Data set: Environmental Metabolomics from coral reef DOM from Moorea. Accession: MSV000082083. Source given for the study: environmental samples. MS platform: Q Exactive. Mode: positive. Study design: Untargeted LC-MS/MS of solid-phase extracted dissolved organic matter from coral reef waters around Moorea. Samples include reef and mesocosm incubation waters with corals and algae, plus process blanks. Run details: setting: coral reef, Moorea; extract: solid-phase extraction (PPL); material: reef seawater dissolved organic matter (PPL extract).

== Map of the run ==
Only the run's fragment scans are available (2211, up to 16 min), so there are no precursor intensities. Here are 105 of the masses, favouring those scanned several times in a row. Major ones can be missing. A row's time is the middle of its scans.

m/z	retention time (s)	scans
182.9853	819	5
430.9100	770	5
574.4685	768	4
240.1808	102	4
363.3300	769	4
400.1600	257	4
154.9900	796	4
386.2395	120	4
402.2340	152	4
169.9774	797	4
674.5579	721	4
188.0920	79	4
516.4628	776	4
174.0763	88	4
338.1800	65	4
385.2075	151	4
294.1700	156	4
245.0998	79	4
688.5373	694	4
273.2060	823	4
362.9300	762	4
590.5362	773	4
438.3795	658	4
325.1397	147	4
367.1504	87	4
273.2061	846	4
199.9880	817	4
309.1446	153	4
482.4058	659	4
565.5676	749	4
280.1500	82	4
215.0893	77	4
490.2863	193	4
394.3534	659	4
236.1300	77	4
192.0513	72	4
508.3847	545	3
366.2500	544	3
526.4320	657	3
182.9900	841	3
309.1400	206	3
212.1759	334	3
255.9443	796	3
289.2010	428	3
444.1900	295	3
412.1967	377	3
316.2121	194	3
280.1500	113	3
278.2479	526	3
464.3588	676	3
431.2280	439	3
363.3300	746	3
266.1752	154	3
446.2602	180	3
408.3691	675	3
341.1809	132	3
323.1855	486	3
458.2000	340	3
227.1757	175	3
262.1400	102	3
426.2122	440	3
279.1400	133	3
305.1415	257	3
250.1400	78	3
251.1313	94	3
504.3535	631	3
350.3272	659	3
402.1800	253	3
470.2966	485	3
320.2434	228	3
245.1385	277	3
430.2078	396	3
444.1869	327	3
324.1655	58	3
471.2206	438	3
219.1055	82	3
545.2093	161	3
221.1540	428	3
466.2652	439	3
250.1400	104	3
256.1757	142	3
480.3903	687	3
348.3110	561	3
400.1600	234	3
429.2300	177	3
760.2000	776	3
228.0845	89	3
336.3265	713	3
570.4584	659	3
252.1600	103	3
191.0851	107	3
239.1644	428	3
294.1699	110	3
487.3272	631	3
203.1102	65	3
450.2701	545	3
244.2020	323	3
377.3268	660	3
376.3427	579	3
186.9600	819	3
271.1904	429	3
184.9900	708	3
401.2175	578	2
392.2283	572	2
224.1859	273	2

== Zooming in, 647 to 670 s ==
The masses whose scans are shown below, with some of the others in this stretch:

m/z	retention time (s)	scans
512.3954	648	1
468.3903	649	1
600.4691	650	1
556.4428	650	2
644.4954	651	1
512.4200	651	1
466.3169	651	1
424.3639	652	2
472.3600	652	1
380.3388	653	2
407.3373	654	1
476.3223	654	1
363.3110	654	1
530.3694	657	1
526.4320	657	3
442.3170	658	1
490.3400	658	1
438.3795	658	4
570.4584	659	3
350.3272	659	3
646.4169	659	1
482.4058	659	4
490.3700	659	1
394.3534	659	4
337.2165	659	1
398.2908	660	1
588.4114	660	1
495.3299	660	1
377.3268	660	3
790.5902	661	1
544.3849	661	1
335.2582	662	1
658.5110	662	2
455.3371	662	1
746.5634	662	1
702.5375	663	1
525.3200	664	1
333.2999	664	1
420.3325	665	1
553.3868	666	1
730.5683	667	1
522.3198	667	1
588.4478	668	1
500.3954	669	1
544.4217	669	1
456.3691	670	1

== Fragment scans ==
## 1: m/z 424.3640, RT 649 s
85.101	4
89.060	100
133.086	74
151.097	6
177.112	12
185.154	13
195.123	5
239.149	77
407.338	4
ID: Likely Laureth-5, CCCCCCCCCCCCOCCOCCOCCOCCOCCO or a close isomer (C22H46O6, [M+NH4]+). Confidence 0.80. Likely class: Organooxygen compounds.
Annotated peaks:
  151.097 C6H15O4+
  185.154 C11H21O2+
  195.123 C8H19O5+
  239.149 C10H23O6+
  407.338 C22H47O6+

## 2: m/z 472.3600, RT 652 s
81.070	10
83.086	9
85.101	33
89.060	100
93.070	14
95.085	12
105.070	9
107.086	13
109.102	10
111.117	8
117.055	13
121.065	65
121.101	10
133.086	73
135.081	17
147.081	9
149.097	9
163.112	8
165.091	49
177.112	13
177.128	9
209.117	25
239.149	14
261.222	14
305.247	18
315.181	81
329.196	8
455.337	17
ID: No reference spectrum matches. No formula scored well. Small ions: 165.091 C10H13O2+, 163.112 C11H15O+, 149.097 C10H13O+, 135.081 C9H11O+, 133.086 C6H13O3+, 121.101 C9H13+, 121.065 C8H9O+, 117.055 C5H9O3+, 111.117 C8H15+, 109.102 C8H13+, 107.086 C8H11+, 105.070 C8H9+, 95.085 C7H11+, 93.070 C7H9+, 89.060 C4H9O2+, 85.101 C6H13+, 83.086 C6H11+, 81.070 C6H9+. Possible markers: 133.086 (polyethylene glycol unit), 89.060 (polyethylene glycol unit).

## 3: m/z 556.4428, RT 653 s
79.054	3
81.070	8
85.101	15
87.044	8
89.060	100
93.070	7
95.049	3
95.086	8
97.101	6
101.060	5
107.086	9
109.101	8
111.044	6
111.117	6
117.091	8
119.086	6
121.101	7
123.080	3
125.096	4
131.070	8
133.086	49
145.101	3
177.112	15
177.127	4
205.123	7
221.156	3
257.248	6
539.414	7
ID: Tentatively Octaethylene glycol monododecyl ether, CCCCCCCCCCCCOCCOCCOCCOCCOCCOCCOCCOCCO or a related isomer (C28H58O9, [M+NH4]+). Confidence 0.53. Likely class: Organooxygen compounds.
Annotated peaks:
  81.070 C6H9+
  85.101 C6H13+
  87.044 C4H7O2+
  89.060 C4H9O2+
  93.070 C7H9+
  95.086 C7H11+
  97.101 C7H13+
  101.060 C5H9O2+
  107.086 C8H11+
  109.101 C8H13+
  111.044 C6H7O2+
  111.117 C8H15+
  117.091 C6H13O2+
  119.086 C9H11+
  121.101 C9H13+
  131.070 C6H11O3+
  133.086 C6H13O3+
  177.112 C8H17O4+
  205.123 C13H17O2+
  257.248 C16H33O2+

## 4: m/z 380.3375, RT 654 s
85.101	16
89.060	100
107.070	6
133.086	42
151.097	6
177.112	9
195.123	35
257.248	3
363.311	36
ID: Likely 3,6,9,12-Tetraoxatetracosan-1-ol, CCCCCCCCCCCCOCCOCCOCCOCCO or a close isomer (C20H42O5, [M+NH4]+). Confidence 0.83. Likely class: Organooxygen compounds.
Annotated peaks:
  85.101 C6H13+
  107.070 C4H11O3+
  151.097 C6H15O4+
  195.123 C8H19O5+
  363.311 C20H43O5+

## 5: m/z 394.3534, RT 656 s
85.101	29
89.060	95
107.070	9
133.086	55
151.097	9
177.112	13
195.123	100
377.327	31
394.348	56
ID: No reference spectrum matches. No formula scored well. Losses from the precursor: NH3 to 377.327. Small ions: 151.097 C6H15O4+, 133.086 C6H13O3+, 107.070 C4H11O3+, 89.060 C4H9O2+, 85.101 C6H13+. Possible markers: 133.086 (polyethylene glycol unit), 89.060 (polyethylene glycol unit).

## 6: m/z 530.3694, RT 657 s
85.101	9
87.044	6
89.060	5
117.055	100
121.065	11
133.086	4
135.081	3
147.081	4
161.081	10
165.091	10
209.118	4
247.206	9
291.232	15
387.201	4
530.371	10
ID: Tentatively CCCCCCCCCc1ccc(OCCOCCOCCOCCOCCOCC(=O)OC)cc1 or a related isomer (C28H48O8, [M+NH4]+). Confidence 0.52.
Annotated peaks:
  85.101 C6H13+
  87.044 C4H7O2+
  117.055 C5H9O3+
  121.065 C8H9O+
  147.081 C10H11O+
  161.081 C7H13O4+
  165.091 C10H13O2+
  209.118 C12H17O3+
  247.206 C17H27O+
  291.232 C19H31O2+
  530.371 C28H52NO8+ precursor
Possible structures for C28H48O8 [M+NH4]+ (probability):
  CCCCCCCCCc1ccc(OCCOCCOCCOCCOCCOCC(=O)OC)cc1: 0.27
  CCCCCCC(C)(C)c1ccc(OCCOCCOCCOCCOCCOCC(=O)OC)cc1 (in silico): 0.09
  not listed: 0.64

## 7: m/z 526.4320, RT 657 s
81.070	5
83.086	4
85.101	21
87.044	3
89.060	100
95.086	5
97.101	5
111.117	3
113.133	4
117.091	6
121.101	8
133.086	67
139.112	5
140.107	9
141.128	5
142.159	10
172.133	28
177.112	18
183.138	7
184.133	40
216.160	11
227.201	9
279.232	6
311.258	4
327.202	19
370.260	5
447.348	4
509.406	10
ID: The ion is C27H60NO8+. Confidence 0.96. Likely class: Organooxygen compounds. A better scan would help confirm this.
Annotated peaks:
  81.070 C6H9+
  85.101 C6H13+
  95.086 C7H11+
  97.101 C7H13+
  117.091 C6H13O2+
  121.101 C9H13+
  139.112 C9H15O+
  141.128 C9H17O+
  172.133 C9H18NO2+
  183.138 C11H19O2+
  184.133 C10H18NO2+
  216.160 C11H22NO3+
  227.201 C14H27O2+
  279.232 C18H31O2+
  327.202 C14H31O8+
  509.406 C27H57O8+

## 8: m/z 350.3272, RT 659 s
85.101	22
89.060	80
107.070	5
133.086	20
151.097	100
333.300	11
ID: Tentatively 2-[2-(2-tridecoxyethoxy)ethoxy]ethanol, CCCCCCCCCCCCCOCCOCCOCCO or a related isomer (C19H40O4, [M+NH4]+). Confidence 0.57.
Annotated peaks:
  85.101 C6H13+
  107.070 C4H11O3+
  151.097 C6H15O4+
  333.300 C19H41O4+

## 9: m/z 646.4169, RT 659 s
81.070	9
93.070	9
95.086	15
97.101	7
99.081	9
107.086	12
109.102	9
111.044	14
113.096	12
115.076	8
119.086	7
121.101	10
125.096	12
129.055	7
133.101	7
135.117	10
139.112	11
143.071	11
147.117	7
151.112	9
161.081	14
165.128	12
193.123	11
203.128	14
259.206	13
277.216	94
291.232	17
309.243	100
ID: Tentative composition C33H60NO11+. Confidence 0.56.
Annotated peaks:
  81.070 C6H9+
  93.070 C7H9+
  95.086 C7H11+
  97.101 C7H13+
  99.081 C6H11O+
  107.086 C8H11+
  109.102 C8H13+
  111.044 C6H7O2+
  113.096 C7H13O+
  115.076 C6H11O2+
  119.086 C9H11+
  121.101 C9H13+
  125.096 C8H13O+
  129.055 C6H9O3+
  133.101 C10H13+
  135.117 C10H15+
  139.112 C9H15O+
  143.071 C7H11O3+
  147.117 C11H15+
  151.112 C10H15O+
  161.081 C7H13O4+
  165.128 C11H17O+
  193.123 C12H17O2+
  203.128 C10H19O4+
  259.206 C18H27O+
  277.216 C18H29O2+
  291.232 C19H31O2+
  309.243 C19H33O3+

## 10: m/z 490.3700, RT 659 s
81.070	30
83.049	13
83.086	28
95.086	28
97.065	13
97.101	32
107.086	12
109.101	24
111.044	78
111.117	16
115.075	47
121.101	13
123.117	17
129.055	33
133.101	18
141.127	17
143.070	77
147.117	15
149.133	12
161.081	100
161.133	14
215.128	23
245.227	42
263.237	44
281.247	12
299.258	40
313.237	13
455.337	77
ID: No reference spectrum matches. No formula scored well. Small ions: 161.133 C12H17+, 161.081 C7H13O4+, 149.133 C11H17+, 147.117 C11H15+, 143.070 C7H11O3+, 141.127 C9H17O+, 133.101 C10H13+, 129.055 C6H9O3+, 123.117 C9H15+, 121.101 C9H13+, 115.075 C6H11O2+, 111.117 C8H15+, 111.044 C6H7O2+, 109.101 C8H13+, 107.086 C8H11+, 97.101 C7H13+, 97.065 C6H9O+, 95.086 C7H11+, 83.086 C6H11+, 83.049 C5H7O+, 81.070 C6H9+.

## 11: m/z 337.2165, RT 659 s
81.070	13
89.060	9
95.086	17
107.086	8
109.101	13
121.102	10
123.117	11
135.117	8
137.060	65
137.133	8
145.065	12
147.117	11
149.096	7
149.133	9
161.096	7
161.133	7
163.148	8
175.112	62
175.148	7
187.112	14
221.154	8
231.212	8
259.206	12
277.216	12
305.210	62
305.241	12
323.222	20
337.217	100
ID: Tentative composition C23H29O2+. Confidence 0.79.
Annotated peaks:
  81.070 C6H9+
  95.086 C7H11+
  107.086 C8H11+
  109.101 C8H13+
  121.102 C9H13+
  123.117 C9H15+
  135.117 C10H15+
  137.060 C8H9O2+
  137.133 C10H17+
  145.065 C10H9O+
  147.117 C11H15+
  149.096 C10H13O+
  149.133 C11H17+
  161.096 C11H13O+
  161.133 C12H17+
  163.148 C12H19+
  175.112 C12H15O+
  175.148 C13H19+
  187.112 C13H15O+
  221.154 C14H21O2+
  337.217 C23H29O2+ precursor

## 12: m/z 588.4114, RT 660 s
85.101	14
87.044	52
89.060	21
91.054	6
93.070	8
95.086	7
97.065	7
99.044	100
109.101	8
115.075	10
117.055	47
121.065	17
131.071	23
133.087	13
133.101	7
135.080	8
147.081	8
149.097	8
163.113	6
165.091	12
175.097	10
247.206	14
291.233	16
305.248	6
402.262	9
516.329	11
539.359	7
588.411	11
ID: Ion C31H58NO9+, likely [M+NH4]+ of C31H54O9; structure open. Confidence 0.95.
Annotated peaks:
  85.101 C6H13+
  87.044 C4H7O2+
  91.054 C7H7+
  93.070 C7H9+
  95.086 C7H11+
  97.065 C6H9O+
  99.044 C5H7O2+
  109.101 C8H13+
  115.075 C6H11O2+
  117.055 C5H9O3+
  121.065 C8H9O+
  131.071 C6H11O3+
  133.101 C10H13+
  135.080 C9H11O+
  147.081 C10H11O+
  149.097 C10H13O+
  163.113 C11H15O+
  165.091 C10H13O2+
  175.097 C8H15O4+
  247.206 C17H27O+
  291.233 C19H31O2+
  305.248 C20H33O2+
  516.329 C27H48O9+•
  539.359 C30H51O8+
  588.411 C31H58NO9+ precursor

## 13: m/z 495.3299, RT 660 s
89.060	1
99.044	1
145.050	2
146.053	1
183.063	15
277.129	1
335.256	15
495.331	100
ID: Ion C26H48NaO7+, likely [M+Na]+ of C26H48O7; structure open. Confidence 0.93.
Annotated peaks:
  145.050 C6H9O4+
  183.063 C7H12NaO4+
  335.256 C19H36NaO3+
  495.331 C26H48NaO7+ precursor

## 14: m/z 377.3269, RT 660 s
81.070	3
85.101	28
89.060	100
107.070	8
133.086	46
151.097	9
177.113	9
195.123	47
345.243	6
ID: Tentatively 2-[2-[2-(2-tridecoxyethoxy)ethoxy]ethoxy]ethanol, CCCCCCCCCCCCCOCCOCCOCCOCCO or a related isomer (C21H44O5, [M+H]+). Confidence 0.62. Likely class: Organooxygen compounds.
Annotated peaks:
  85.101 C6H13+
  107.070 C4H11O3+
  151.097 C6H15O4+
  195.123 C8H19O5+

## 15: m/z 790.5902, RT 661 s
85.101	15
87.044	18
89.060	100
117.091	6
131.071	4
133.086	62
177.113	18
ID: Ion C39H84NO14+, likely [M+NH4]+ of C39H80O14; structure open. Confidence 0.84.
Annotated peaks:
  85.101 C6H13+
  87.044 C4H7O2+
  89.060 C4H9O2+
  117.091 C6H13O2+
  131.071 C6H11O3+
  133.086 C6H13O3+
  177.113 C8H17O4+
Possible structures for C39H80O14 [M+NH4]+ (probability):
  CCCCCCCCCCCCCOCCOCCOCCOCCOCCOCCOCCOCCOCCOCCOCCOCCOCCO: 0.45
  CC(C)CCCCCCCCCCOCCOCCOCCOCCOCCOCCOCCOCCOCCOCCOCCOCCOCCO: 0.05
  not listed: 0.50

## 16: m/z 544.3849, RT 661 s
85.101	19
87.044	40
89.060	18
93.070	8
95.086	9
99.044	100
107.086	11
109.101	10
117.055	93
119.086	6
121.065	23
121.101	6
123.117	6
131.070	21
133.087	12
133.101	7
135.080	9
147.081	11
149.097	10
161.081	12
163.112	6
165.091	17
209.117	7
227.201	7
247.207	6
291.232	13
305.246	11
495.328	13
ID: Tentatively CCCCCCCCCc1ccc(OCCOCCOCCOCCOCCOCCC(=O)OC)cc1 or a related isomer (C29H50O8, [M+NH4]+). Confidence 0.52. Likely class: Phenol ethers.
Annotated peaks:
  85.101 C6H13+
  87.044 C4H7O2+
  93.070 C7H9+
  95.086 C7H11+
  99.044 C5H7O2+
  107.086 C8H11+
  109.101 C8H13+
  117.055 C5H9O3+
  119.086 C9H11+
  121.065 C8H9O+
  121.101 C9H13+
  123.117 C9H15+
  131.070 C6H11O3+
  133.101 C10H13+
  135.080 C9H11O+
  147.081 C10H11O+
  149.097 C10H13O+
  161.081 C7H13O4+
  163.112 C11H15O+
  165.091 C10H13O2+
  209.117 C12H17O3+
  227.201 C14H27O2+
  247.207 C17H27O+
  291.232 C19H31O2+
Possible structures for C29H50O8 [M+NH4]+ (probability):
  CCCCCCCCCc1ccc(OCCOCCOCCOCCOCCOCCC(=O)OC)cc1: 0.16
  not listed: 0.84

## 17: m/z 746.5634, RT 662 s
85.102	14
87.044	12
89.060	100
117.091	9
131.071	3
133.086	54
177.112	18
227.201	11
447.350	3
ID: Tentatively CCCCCCCCCCCCCOCCOCCOCCOCCOCCOCCOCCOCCOCCOCCOCCOCCO or a related isomer (C37H76O13, [M+NH4]+). Confidence 0.50.
Annotated peaks:
  85.102 C6H13+
  87.044 C4H7O2+
  89.060 C4H9O2+
  117.091 C6H13O2+
  133.086 C6H13O3+
  177.112 C8H17O4+
  227.201 C14H27O2+
Possible structures for C37H76O13 [M+NH4]+ (probability):
  CCCCCCCCCCCCCOCCOCCOCCOCCOCCOCCOCCOCCOCCOCCOCCOCCO: 0.37
  CC(C)CCCCCCCCCCOCCOCCOCCOCCOCCOCCOCCOCCOCCOCCOCCOCCO: 0.04
  not listed: 0.59

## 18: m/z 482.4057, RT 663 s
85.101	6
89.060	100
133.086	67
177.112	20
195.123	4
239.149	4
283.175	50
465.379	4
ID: Ion C25H56NO7+, likely [M+NH4]+ of C25H52O7; structure open. Confidence 0.88. Likely class: Organooxygen compounds.
Annotated peaks:
  85.101 C6H13+
  239.149 C10H23O6+
  283.175 C12H27O7+
  465.379 C25H53O7+
Possible structures for C25H52O7 [M+NH4]+ (probability):
  CCCCCCCCCCCCCOCCOCCOCCOCCOCCOCCO: 0.27
  CCCCCCCCCCCC(C)OCCOCCOCCOCCOCCOCCO (in silico): 0.08
  not listed: 0.65

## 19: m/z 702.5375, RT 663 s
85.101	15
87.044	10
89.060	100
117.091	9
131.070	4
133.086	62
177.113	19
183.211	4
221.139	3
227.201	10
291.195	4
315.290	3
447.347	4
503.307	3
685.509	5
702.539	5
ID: Ion C35H76NO12+, likely [M+NH4]+ of C35H72O12; structure open. Confidence 0.80. Likely class: Organooxygen compounds.
Annotated peaks:
  85.101 C6H13+
  87.044 C4H7O2+
  89.060 C4H9O2+
  117.091 C6H13O2+
  131.070 C6H11O3+
  133.086 C6H13O3+
  177.113 C8H17O4+
  183.211 C13H27+
  227.201 C14H27O2+
  685.509 C35H73O12+
  702.539 C35H76NO12+ precursor
Possible structures for C35H72O12 [M+NH4]+ (probability):
  CCCCCCCCCCCCCOCCOCCOCCOCCOCCOCCOCCOCCOCCOCCOCCO: 0.47
  CC(C)CCCCCCCCCCOCCOCCOCCOCCOCCOCCOCCOCCOCCOCCOCCO: 0.04
  not listed: 0.49

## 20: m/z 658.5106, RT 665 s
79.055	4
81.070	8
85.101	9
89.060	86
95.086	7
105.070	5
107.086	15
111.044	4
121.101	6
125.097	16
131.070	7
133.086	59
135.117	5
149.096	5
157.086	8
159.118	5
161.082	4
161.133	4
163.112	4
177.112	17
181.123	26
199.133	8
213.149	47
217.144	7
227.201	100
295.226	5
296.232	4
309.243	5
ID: Ion C33H72NO11+, likely [M+NH4]+ of C33H68O11; structure open. Confidence 0.74. Likely class: Organooxygen compounds.
Annotated peaks:
  79.055 C6H7+
  81.070 C6H9+
  85.101 C6H13+
  89.060 C4H9O2+
  95.086 C7H11+
  105.070 C8H9+
  107.086 C8H11+
  111.044 C6H7O2+
  121.101 C9H13+
  125.097 C8H13O+
  131.070 C6H11O3+
  133.086 C6H13O3+
  135.117 C10H15+
  149.096 C10H13O+
  157.086 C8H13O3+
  159.118 C12H15+
  161.082 C7H13O4+
  161.133 C12H17+
  163.112 C11H15O+
  177.112 C8H17O4+
  181.123 C11H17O2+
  199.133 C11H19O3+
  213.149 C12H21O3+
  217.144 C11H21O4+
  227.201 C14H27O2+
  309.243 C19H33O3+
Possible structures for C33H68O11 [M+NH4]+ (probability):
  C13-Alcohol-10-ethoxylate, CCCCCCCCCCCCCOCCOCCOCCOCCOCCOCCOCCOCCOCCOCCO: 0.20
  not listed: 0.80

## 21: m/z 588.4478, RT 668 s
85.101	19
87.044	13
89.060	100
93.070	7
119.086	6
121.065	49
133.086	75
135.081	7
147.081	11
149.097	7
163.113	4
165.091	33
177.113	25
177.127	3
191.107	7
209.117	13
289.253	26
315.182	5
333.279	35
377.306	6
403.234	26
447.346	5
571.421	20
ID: Tentative composition C32H62NO8+. Confidence 0.68.
Annotated peaks:
  85.101 C6H13+
  87.044 C4H7O2+
  93.070 C7H9+
  119.086 C9H11+
  121.065 C8H9O+
  135.081 C9H11O+
  147.081 C10H11O+
  149.097 C10H13O+
  165.091 C10H13O2+
  191.107 C12H15O2+
  209.117 C12H17O3+
  289.253 C20H33O+
  403.234 C20H35O8+
  571.421 C32H59O8+
Possible structures for C32H58O8 [M+NH4]+ (probability):
  CCCCCCCCCCCCc1ccc(OCCOCCOCCOCCOCCOCCOCCO)cc1: 0.40
  not listed: 0.60

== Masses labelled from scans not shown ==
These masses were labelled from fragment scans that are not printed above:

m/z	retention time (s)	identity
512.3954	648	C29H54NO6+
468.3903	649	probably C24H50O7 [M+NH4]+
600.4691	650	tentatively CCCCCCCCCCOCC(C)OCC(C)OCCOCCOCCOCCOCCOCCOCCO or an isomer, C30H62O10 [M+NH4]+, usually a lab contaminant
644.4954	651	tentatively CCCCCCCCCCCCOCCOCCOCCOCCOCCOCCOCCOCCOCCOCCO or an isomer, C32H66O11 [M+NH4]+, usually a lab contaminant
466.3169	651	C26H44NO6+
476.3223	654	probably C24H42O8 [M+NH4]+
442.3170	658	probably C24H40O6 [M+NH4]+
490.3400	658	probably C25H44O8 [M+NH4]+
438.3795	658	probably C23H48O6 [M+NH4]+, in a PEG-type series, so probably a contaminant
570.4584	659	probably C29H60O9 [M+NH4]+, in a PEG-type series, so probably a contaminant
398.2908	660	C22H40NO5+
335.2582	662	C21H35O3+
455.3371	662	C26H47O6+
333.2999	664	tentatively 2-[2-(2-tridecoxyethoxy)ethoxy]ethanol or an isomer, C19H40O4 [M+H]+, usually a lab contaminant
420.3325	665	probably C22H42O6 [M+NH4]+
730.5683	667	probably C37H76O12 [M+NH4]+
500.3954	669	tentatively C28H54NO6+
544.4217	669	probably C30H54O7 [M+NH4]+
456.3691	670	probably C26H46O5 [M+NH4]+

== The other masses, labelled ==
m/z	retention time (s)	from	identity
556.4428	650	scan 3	tentatively Octaethylene glycol monododecyl ether or an isomer, C28H58O9 [M+NH4]+, usually a lab contaminant
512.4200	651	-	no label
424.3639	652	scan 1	likely Laureth-5 or an isomer, C22H46O6 [M+NH4]+, usually a lab contaminant
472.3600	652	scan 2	no label
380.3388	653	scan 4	likely 3,6,9,12-Tetraoxatetracosan-1-ol or an isomer, C20H42O5 [M+NH4]+, usually a lab contaminant
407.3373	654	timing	probably [M+H]+ of the molecule that gives 424.3639 (likely Laureth-5 or an isomer), usually a lab contaminant
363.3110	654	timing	probably [M+H]+ of the molecule that gives 380.3388 (likely 3,6,9,12-Tetraoxatetracosan-1-ol or an isomer), usually a lab contaminant
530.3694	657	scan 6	tentatively CCCCCCCCCc1ccc(OCCOCCOCCOCCOCCOCC(=O)OC)cc1 or an isomer, C28H48O8 [M+NH4]+, usually a lab contaminant
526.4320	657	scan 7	probably C27H60NO8+, in a PEG-type series, so probably a contaminant
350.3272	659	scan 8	tentatively 2-[2-(2-tridecoxyethoxy)ethoxy]ethanol or an isomer, C19H40O4 [M+NH4]+, usually a lab contaminant
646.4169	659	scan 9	tentatively C33H60NO11+
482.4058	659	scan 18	probably C25H52O7 [M+NH4]+, in a PEG-type series, so probably a contaminant
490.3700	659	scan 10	no label
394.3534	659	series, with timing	probably [M+NH4]+ of the molecule that gives 377.3268 (C21H44O5), usually a lab contaminant
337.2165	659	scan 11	tentatively C23H29O2+
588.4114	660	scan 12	probably C31H54O9 [M+NH4]+
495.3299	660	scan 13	probably C26H48O7 [M+Na]+
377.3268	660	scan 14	tentatively 2-[2-[2-(2-tridecoxyethoxy)ethoxy]ethoxy]ethanol or an isomer, C21H44O5 [M+H]+, usually a lab contaminant
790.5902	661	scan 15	probably C39H80O14 [M+NH4]+
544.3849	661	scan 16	tentatively CCCCCCCCCc1ccc(OCCOCCOCCOCCOCCOCCC(=O)OC)cc1 or an isomer, C29H50O8 [M+NH4]+, usually a lab contaminant
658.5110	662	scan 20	probably C33H68O11 [M+NH4]+
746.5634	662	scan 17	tentatively CCCCCCCCCCCCCOCCOCCOCCOCCOCCOCCOCCOCCOCCOCCOCCOCCO or an isomer, C37H76O13 [M+NH4]+, usually a lab contaminant
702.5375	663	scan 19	probably C35H72O12 [M+NH4]+
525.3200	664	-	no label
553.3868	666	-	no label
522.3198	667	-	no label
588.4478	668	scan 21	tentatively C32H62NO8+

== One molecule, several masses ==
- At 652 s, 2 masses probably come from one molecule, likely Laureth-5 or an isomer (C22H46O6), usually a lab contaminant: 424.3639 [M+NH4]+ and 407.3373 [M+H]+.
- At 653 s, 2 masses probably come from one molecule, likely 3,6,9,12-Tetraoxatetracosan-1-ol or an isomer (C20H42O5), usually a lab contaminant: 380.3388 [M+NH4]+ and 363.3110 [M+H]+.
- At 660 s, 2 masses probably come from one molecule, tentatively 2-[2-[2-(2-tridecoxyethoxy)ethoxy]ethoxy]ethanol or an isomer (C21H44O5), usually a lab contaminant: 377.3268 [M+H]+ and 394.3534 [M+NH4]+.